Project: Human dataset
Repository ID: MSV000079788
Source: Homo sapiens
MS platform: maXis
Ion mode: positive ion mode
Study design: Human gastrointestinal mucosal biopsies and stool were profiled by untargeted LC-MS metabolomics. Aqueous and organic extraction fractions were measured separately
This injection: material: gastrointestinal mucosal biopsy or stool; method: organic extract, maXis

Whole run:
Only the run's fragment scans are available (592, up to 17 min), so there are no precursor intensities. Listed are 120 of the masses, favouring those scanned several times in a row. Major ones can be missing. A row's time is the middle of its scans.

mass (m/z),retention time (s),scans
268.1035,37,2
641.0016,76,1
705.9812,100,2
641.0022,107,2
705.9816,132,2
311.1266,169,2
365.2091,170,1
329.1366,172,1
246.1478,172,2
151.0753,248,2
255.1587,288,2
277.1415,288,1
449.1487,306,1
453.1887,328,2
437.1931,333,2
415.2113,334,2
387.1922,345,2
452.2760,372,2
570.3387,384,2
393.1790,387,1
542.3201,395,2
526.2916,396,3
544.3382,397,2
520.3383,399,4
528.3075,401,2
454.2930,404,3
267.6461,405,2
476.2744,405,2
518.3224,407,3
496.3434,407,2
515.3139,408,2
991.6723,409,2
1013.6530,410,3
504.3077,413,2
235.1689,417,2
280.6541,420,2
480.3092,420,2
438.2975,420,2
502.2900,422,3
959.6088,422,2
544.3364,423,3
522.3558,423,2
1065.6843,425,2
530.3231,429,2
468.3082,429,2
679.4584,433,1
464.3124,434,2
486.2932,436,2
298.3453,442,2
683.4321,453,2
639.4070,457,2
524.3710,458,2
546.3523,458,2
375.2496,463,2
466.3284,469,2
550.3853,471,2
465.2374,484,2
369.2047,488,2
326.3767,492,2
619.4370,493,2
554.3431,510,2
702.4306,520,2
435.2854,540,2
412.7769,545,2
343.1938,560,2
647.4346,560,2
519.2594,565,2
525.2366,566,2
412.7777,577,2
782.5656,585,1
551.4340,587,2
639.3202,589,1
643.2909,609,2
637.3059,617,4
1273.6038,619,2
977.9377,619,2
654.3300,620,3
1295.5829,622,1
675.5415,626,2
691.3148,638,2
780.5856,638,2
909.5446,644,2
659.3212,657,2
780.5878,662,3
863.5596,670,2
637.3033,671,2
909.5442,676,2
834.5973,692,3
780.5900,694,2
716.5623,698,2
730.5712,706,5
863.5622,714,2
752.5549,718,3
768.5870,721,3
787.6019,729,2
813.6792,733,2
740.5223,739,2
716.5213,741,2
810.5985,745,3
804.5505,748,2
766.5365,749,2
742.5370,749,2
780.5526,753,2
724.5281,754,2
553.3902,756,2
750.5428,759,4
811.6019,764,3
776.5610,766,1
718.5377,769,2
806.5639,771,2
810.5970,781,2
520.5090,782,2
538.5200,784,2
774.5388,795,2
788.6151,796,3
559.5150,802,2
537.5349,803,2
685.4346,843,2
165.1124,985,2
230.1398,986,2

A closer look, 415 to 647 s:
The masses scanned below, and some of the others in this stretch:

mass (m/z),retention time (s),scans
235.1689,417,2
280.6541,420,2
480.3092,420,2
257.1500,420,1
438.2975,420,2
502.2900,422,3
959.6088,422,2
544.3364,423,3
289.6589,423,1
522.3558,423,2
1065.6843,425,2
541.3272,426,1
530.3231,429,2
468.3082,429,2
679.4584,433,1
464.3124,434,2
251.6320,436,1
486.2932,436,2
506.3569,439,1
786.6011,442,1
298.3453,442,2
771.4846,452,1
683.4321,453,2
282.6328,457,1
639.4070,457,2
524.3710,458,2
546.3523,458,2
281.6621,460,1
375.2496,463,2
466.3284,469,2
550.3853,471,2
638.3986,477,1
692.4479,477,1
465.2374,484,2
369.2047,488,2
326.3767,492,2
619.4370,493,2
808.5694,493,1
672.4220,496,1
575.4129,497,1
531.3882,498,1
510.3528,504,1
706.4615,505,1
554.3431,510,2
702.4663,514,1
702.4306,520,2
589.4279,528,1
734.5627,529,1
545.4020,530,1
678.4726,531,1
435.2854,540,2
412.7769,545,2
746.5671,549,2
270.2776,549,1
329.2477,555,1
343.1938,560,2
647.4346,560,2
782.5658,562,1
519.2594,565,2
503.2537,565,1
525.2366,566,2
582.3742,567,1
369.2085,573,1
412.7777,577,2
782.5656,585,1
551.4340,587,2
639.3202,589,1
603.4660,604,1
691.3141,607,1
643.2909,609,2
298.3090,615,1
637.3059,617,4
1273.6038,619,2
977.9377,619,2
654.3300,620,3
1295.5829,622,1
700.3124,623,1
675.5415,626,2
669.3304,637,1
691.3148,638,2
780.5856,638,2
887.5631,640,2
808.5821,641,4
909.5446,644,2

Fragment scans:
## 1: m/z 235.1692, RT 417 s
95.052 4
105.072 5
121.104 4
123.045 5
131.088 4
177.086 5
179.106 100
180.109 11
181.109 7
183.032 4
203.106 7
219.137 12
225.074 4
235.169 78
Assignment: C15H23O2+; most likely C15H22O2 as [M+H]+. No structure assigned. Confidence 0.94.
Peak assignments: m/z 235.169 precursor; m/z 219.137 C14H19O2+; m/z 179.106 C11H15O2+; m/z 123.045 C7H7O2+

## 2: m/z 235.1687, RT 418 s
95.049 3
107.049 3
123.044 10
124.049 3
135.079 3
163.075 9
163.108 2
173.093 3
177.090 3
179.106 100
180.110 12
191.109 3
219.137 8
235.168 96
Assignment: [M+H]+ of C15H22O2, probably 3,5-Ditert-butyl-4-hydroxybenzaldehyde, CC(C)(C)c1cc(C=O)cc(C(C)(C)C)c1O. Confidence 0.86.
Peak assignments: m/z 235.168 precursor; m/z 219.137 C14H19O2+; m/z 179.106 C11H15O2+ (piece *c1cc(C=O)cc(C(C)(C)C)c1O); m/z 163.075 C10H11O2+; m/z 123.044 C7H7O2+
Possible structures for C15H22O2 [M+H]+ (probability): 3,5-Ditert-butyl-4-hydroxybenzaldehyde, CC(C)(C)c1cc(C=O)cc(C(C)(C)C)c1O (0.86); 3,5-Di-tert-butylsalicylaldehyde, CC(C)(C)c1cc(C=O)c(O)c(C(C)(C)C)c1 (0.05); not listed (0.09)

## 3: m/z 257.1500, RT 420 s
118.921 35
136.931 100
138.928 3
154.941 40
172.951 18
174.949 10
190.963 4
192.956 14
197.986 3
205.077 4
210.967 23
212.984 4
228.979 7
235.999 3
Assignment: Appears at about the same time as scan 2, and the two masses fit one molecule, C15H22O2, as [M+H]+ there and [M+Na]+ here. So this ion is probably C15H22NaO2+.

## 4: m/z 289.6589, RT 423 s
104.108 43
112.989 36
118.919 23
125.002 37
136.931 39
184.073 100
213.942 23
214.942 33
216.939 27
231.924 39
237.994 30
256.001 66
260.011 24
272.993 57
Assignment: Unassigned.

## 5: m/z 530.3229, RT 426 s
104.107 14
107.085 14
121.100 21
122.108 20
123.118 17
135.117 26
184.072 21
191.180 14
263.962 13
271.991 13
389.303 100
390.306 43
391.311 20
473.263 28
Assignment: Tentative composition C27H49NO7P+. Confidence 0.81. Class: Glycerophospholipids.
Peak assignments: m/z 473.263 C24H42O7P+; m/z 389.303 C25H41O3+; m/z 191.180 C14H23+; m/z 135.117 C10H15+; m/z 123.118 C9H15+; m/z 121.100 C9H13+; m/z 107.085 C8H11+; m/z 104.107 C5H14NO+

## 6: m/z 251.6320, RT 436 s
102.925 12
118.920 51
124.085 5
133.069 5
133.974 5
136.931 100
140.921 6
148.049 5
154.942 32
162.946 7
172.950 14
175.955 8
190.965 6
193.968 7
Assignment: Reads as inorganic or metal-containing ion. Confidence 0.80.

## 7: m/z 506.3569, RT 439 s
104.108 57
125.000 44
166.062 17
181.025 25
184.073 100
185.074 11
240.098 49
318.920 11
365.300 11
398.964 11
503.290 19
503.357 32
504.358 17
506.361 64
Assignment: The ion is C26H53NO6P+. Confidence 0.95. Class: Glycerophospholipids.
Peak assignments: m/z 506.361 precursor; m/z 240.098 C8H19NO5P+; m/z 181.025 C5H10O5P+; m/z 166.062 C5H13NO3P+; m/z 125.000 C2H6O4P+; m/z 104.108 C5H14NO+

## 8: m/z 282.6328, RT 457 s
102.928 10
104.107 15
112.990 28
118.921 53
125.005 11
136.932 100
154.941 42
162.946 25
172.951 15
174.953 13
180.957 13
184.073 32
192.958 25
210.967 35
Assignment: Reads as inorganic or metal-containing ion. Confidence 0.80.

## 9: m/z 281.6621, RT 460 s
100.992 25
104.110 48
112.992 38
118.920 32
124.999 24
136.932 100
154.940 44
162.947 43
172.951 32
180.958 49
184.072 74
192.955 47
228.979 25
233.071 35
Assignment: Reads as inorganic or metal-containing ion. This scan alone may not settle the call. Confidence 0.78.

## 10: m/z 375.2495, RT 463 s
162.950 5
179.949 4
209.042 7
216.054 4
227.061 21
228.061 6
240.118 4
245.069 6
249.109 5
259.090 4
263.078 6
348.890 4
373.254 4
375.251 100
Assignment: Tentative composition C23H35O4+. This scan alone may not settle the call.

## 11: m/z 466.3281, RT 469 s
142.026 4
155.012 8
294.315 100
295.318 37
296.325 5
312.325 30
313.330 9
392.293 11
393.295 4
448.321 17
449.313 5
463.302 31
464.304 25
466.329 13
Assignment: Probably LPE O-18:1, C23H48NO6P, as [M+H]+. This scan alone may not settle the call. Confidence 0.84.
Peak assignments: m/z 466.329 precursor; m/z 448.321 C23H47NO5P+; m/z 392.293 C20H43NO4P+; m/z 312.325 C20H42NO+; m/z 294.315 C20H40N+

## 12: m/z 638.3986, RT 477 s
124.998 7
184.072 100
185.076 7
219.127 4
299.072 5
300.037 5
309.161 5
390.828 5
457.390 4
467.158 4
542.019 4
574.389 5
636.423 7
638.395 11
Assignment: A weak lead: PC 23:1;O2, C31H60NO10P, [M+H]+. This scan alone may not settle the call. Confidence 0.79.
Peak assignments: m/z 574.389 C30H57NO7P+; m/z 457.390 C27H53O5+; m/z 309.161 C17H26O3P+; m/z 124.998 C2H6O4P+

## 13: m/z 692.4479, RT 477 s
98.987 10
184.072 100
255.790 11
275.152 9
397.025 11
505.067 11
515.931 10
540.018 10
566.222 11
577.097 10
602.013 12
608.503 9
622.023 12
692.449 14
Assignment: C35H67NO10P+; most likely C35H66NO10P as [M+H]+. No structure assigned. Confidence 0.74. Class: Glycerophospholipids.

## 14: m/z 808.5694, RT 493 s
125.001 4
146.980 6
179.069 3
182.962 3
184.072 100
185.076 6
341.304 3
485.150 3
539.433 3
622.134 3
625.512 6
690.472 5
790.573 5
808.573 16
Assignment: C42H83NO11P+; most likely C42H82NO11P as [M+H]+. No structure assigned. Confidence 0.80. Class: Glycerophospholipids.
Peak assignments: m/z 808.573 precursor; m/z 690.472 C36H69NO9P+; m/z 125.001 C2H6O4P+
Possible structures (probability): CCCCCCCCCCCCCCCC(=O)OCC(COP(=O)([O-])OCC[N+](C)(C)C)OC(=O)CCCCCCCC1OOC(CCCCCCCC)O1 as [M+H]+ (0.43); CCCCCCCCCCCCCCCC(=O)OCC(COP(=O)(O)OCC[N+](C)(C)C)OC(=O)CCCCCCCC1OOOC1CCCCCCCC as [M]+ (0.08); not listed (0.49)

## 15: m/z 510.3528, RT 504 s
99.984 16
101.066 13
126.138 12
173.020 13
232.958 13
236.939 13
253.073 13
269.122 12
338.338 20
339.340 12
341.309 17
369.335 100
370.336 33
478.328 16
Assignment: lysophosphatidylethanolamine; LPE 20:0; C25H52NO7P; [M+H]+.
Peak assignments: m/z 478.328 C24H49NO6P+; m/z 369.335 C23H45O3+; m/z 173.020 C3H10O6P+

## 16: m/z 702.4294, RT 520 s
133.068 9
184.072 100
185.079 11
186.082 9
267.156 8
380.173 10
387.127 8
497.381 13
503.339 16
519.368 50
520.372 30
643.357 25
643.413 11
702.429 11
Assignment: Tentative composition C34H66NNaO10P+. Confidence 0.85. Class: Glycerophospholipids. This scan alone may not settle the call.
Peak assignments: m/z 702.429 precursor; m/z 643.357 C31H57NaO10P+; m/z 267.156 C13H24NaO4+

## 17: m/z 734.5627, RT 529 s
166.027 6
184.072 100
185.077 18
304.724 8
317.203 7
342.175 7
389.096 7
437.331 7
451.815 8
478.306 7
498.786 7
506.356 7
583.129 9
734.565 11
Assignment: A weak lead: PC 32:0, C40H80NO8P, [M+H]+. Confidence 0.56.
Peak assignments: m/z 734.565 precursor; m/z 506.356 C26H53NO6P+; m/z 166.027 C4H9NO4P+

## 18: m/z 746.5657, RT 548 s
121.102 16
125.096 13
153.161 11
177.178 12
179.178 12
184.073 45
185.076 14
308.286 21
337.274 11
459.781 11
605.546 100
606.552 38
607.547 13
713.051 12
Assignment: The ion is C41H81NO8P+. Confidence 0.99. Class: Glycerophospholipids.
Peak assignments: m/z 337.274 C21H37O3+; m/z 179.178 C13H23+; m/z 125.096 C8H13O+; m/z 121.102 C9H13+

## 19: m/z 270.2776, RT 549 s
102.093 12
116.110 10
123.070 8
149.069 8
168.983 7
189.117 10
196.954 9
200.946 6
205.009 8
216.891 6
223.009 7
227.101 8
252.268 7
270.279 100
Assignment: Tentative composition C17H36NO+.

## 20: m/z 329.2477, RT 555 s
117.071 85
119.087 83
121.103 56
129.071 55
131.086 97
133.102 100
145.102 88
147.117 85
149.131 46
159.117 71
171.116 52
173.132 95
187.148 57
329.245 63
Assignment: Tentative composition C22H33O2+. Confidence 0.72.
Peak assignments: m/z 329.245 precursor; m/z 187.148 C14H19+; m/z 173.132 C13H17+; m/z 171.116 C13H15+; m/z 159.117 C12H15+; m/z 147.117 C11H15+; m/z 145.102 C11H13+; m/z 133.102 C10H13+; m/z 131.086 C10H11+; m/z 129.071 C10H9+; m/z 119.087 C9H11+; m/z 117.071 C9H9+

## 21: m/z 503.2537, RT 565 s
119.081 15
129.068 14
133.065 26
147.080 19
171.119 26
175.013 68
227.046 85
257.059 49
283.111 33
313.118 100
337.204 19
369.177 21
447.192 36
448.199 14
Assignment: Tentative composition C28H40O6P+. Confidence 0.52.
Peak assignments: m/z 447.192 C24H32O6P+; m/z 313.118 C15H22O5P+; m/z 283.111 C14H20O4P+; m/z 227.046 C10H12O4P+; m/z 147.080 C10H11O+; m/z 133.065 C9H9O+

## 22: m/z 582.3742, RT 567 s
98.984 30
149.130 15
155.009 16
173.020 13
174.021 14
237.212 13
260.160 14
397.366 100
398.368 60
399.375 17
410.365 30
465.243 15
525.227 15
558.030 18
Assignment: Probably LPS 22:0, C28H56NO9P, as [M+H]+. Confidence 0.82.
Peak assignments: m/z 410.365 C25H48NO3+; m/z 397.366 C25H49O3+; m/z 173.020 C3H10O6P+; m/z 155.009 C3H8O5P+; m/z 98.984 H4O4P+

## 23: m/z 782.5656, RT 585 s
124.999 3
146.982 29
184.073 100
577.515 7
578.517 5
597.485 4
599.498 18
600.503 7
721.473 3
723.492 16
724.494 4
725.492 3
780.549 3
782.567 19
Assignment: Tentative composition C42H82NNaO8P+. Confidence 0.64.
Peak assignments: m/z 782.567 precursor; m/z 723.492 C39H73NaO8P+; m/z 146.982 C2H5NaO4P+

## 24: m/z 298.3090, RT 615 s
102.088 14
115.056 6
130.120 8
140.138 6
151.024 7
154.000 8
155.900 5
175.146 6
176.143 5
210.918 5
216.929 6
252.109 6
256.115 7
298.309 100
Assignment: Tentative composition C19H40NO+.

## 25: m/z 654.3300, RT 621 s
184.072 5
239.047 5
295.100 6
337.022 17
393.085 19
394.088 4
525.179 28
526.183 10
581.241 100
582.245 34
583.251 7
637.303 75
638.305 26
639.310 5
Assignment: Tentative composition C33H54NO8P2+. This spectrum alone may not be enough to confirm it. Confidence 0.56.
Peak assignments: m/z 637.303 C33H51O8P2+; m/z 581.241 C29H43O8P2+; m/z 525.179 C25H35O8P2+; m/z 393.085 C15H23O8P2+

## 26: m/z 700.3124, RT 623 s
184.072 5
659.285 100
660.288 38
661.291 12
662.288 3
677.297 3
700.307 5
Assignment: Unassigned.

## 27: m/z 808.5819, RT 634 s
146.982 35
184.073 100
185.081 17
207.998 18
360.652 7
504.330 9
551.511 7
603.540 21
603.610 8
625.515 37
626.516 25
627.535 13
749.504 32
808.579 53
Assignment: Probably PC 38:5, C46H82NO8P, as [M+H]+. Confidence 0.74.
Peak assignments: m/z 808.579 precursor; m/z 627.535 C41H71O4+; m/z 603.610 C41H79O2+; m/z 185.081 C9H13O4+

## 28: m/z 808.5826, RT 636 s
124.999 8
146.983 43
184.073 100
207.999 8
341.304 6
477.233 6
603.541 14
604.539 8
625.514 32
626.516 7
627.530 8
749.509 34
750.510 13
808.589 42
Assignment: A weak lead: PC 38:5, C46H82NO8P, [M+H]+. This scan alone may not settle the call. Confidence 0.69.
Peak assignments: m/z 808.589 precursor; m/z 749.509 C43H74O8P+; m/z 604.539 C35H75NO4P+; m/z 341.304 C21H41O3+; m/z 207.999 C5H7NO6P+; m/z 124.999 C2H6O4P+

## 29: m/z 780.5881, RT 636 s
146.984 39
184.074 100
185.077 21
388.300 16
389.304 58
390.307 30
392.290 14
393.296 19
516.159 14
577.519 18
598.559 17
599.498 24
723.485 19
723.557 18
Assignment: Tentative composition C45H83NO7P+. Confidence 0.74.
Peak assignments: m/z 598.559 C40H72NO2+; m/z 577.519 C37H69O4+; m/z 392.290 C20H43NO4P+; m/z 389.304 C25H41O3+; m/z 146.984 C4H4O4P+

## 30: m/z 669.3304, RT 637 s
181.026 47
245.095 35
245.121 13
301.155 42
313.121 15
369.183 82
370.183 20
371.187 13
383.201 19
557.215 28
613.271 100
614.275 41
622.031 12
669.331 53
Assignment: Mass differences fit C4H8 to 613.271.

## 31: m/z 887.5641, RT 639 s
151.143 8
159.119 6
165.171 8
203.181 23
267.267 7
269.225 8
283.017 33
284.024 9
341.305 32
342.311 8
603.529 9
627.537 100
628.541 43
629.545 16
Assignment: A weak lead: PI 38:4, C47H83O13P, [M+H]+. This scan alone may not settle the call. Confidence 0.69.
Peak assignments: m/z 627.537 C41H71O4+; m/z 341.305 C21H41O3+; m/z 283.017 C15H8O4P+; m/z 269.225 C20H29+; m/z 267.267 C18H35O+; m/z 203.181 C15H23+

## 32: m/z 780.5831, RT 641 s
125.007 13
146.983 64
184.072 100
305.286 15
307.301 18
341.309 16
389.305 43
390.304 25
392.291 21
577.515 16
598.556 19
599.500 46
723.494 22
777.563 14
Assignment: Tentative composition C45H83NO7P+. Confidence 0.72. Class: Glycerophospholipids. This scan alone may not settle the call.
Peak assignments: m/z 598.556 C40H72NO2+; m/z 392.291 C20H43NO4P+; m/z 389.305 C25H41O3+; m/z 307.301 C21H39O+; m/z 305.286 C21H37O+; m/z 146.983 C4H4O4P+

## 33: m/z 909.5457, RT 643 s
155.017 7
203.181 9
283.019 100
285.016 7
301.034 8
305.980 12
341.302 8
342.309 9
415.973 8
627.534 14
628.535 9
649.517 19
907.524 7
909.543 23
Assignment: Probably PI 38:4, C47H83O13P, as [M+Na]+. Confidence 0.74.
Peak assignments: m/z 909.543 precursor; m/z 203.181 C15H23+

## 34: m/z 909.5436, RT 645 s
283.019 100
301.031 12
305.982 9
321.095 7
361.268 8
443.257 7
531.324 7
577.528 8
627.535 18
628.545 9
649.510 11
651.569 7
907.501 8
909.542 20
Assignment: Probably PI 38:4, C47H83O13P, as [M+Na]+. Confidence 0.74.

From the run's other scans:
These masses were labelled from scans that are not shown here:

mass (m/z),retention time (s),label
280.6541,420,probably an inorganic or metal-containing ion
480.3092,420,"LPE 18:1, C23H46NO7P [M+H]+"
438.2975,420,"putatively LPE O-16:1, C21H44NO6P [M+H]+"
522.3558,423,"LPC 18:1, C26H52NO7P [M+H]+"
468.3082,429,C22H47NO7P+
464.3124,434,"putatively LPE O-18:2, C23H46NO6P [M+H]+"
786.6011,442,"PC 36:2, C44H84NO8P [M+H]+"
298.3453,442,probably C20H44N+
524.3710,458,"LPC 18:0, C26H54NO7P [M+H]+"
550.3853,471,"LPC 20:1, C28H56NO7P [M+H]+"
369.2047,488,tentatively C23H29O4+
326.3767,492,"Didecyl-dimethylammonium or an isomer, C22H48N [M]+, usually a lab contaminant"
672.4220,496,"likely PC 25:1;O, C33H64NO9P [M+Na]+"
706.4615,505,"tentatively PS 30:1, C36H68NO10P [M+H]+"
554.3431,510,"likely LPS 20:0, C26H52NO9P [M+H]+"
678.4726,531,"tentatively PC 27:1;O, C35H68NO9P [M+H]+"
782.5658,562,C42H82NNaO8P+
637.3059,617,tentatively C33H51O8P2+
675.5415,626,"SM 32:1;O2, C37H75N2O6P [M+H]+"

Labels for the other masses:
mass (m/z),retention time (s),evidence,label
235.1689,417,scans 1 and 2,"likely 3,5-Ditert-butyl-4-hydroxybenzaldehyde, C15H22O2 [M+H]+, usually a lab contaminant"
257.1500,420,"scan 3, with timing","probably [M+Na]+ of the molecule that gives 235.1689 (likely 3,5-Ditert-butyl-4-hydroxybenzaldehyde), usually a lab contaminant"
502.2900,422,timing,probably [M+Na]+ of the molecule that gives 480.3092 (LPE 18:1)
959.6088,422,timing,probably [2M+H]+ of the molecule that gives 480.3092 (LPE 18:1)
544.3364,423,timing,probably [M+Na]+ of the molecule that gives 522.3558 (LPC 18:1)
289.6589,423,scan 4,not assigned
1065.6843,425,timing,probably [2M+Na]+ of the molecule that gives 522.3558 (LPC 18:1)
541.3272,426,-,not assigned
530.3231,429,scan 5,tentatively C27H49NO7P+
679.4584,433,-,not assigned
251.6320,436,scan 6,probably an inorganic or metal-containing ion
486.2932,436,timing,probably [M+Na]+ of the molecule that gives 464.3124 (putatively LPE O-18:2)
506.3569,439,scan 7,C26H53NO6P+
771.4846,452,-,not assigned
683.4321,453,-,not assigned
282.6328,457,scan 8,probably an inorganic or metal-containing ion
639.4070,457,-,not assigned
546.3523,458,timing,probably [M+Na]+ of the molecule that gives 524.3710 (LPC 18:0)
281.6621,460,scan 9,probably an inorganic or metal-containing ion
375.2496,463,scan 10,tentatively C23H35O4+
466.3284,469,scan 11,"likely LPE O-18:1, C23H48NO6P [M+H]+"
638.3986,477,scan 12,"tentatively PC 23:1;O2, C31H60NO10P [M+H]+"
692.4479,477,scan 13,probably C35H66NO10P [M+H]+
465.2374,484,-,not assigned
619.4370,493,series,"probably an ethoxylated polymer, in a series 44.026 Da apart in neutral mass"
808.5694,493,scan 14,probably C42H82NO11P [M+H]+
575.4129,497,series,"probably an ethoxylated polymer, in a series 44.026 Da apart in neutral mass"
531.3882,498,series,"probably an ethoxylated polymer, in a series 44.026 Da apart in neutral mass"
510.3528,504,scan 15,"LPE 20:0, C25H52NO7P [M+H]+"
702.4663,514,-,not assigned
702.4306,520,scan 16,tentatively C34H66NNaO10P+
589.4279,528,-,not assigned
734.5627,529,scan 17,"tentatively PC 32:0, C40H80NO8P [M+H]+"
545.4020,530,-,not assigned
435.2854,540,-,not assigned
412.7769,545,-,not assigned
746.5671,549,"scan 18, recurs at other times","C41H81NO8P+ (perhaps background, or a peak's tail)"
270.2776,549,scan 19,tentatively C17H36NO+
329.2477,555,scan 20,tentatively C22H33O2+
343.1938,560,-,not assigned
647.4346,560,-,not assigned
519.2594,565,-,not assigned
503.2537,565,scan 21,tentatively C28H40O6P+
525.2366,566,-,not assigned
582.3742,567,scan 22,"likely LPS 22:0, C28H56NO9P [M+H]+"
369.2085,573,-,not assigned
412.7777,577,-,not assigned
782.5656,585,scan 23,tentatively C42H82NNaO8P+
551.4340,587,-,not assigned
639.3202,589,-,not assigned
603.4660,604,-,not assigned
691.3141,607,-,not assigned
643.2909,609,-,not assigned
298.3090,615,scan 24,tentatively C19H40NO+
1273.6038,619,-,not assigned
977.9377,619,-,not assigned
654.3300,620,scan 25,tentatively C33H54NO8P2+
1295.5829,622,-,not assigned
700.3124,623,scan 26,not assigned
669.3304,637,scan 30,not assigned
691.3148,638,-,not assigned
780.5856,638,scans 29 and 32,tentatively C45H83NO7P+
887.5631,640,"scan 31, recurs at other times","tentatively PI 38:4, C47H83O13P [M+H]+ (perhaps background, or a peak's tail)"
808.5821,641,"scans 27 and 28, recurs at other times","likely PC 38:5, C46H82NO8P [M+H]+ (perhaps background, or a peak's tail)"
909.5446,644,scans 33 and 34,"likely PI 38:4, C47H83O13P [M+Na]+"

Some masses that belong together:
- At 417 s, 2 masses probably come from one molecule, likely 3,5-Ditert-butyl-4-hydroxybenzaldehyde (C15H22O2), usually a lab contaminant: 235.1689 [M+H]+ and 257.1500 [M+Na]+.
- At 420 s, 3 masses probably come from one molecule, LPE 18:1 (C23H46NO7P): 480.3092 [M+H]+, 502.2900 [M+Na]+ and 959.6088 [2M+H]+.
- At 423 s, 3 masses probably come from one molecule, LPC 18:1 (C26H52NO7P): 522.3558 [M+H]+, 544.3364 [M+Na]+ and 1065.6843 [2M+Na]+.
- At 434 s, 2 masses probably come from one molecule, putatively LPE O-18:2 (C23H46NO6P): 464.3124 [M+H]+ and 486.2932 [M+Na]+.
- At 458 s, 2 masses probably come from one molecule, LPC 18:0 (C26H54NO7P): 524.3710 [M+H]+ and 546.3523 [M+Na]+.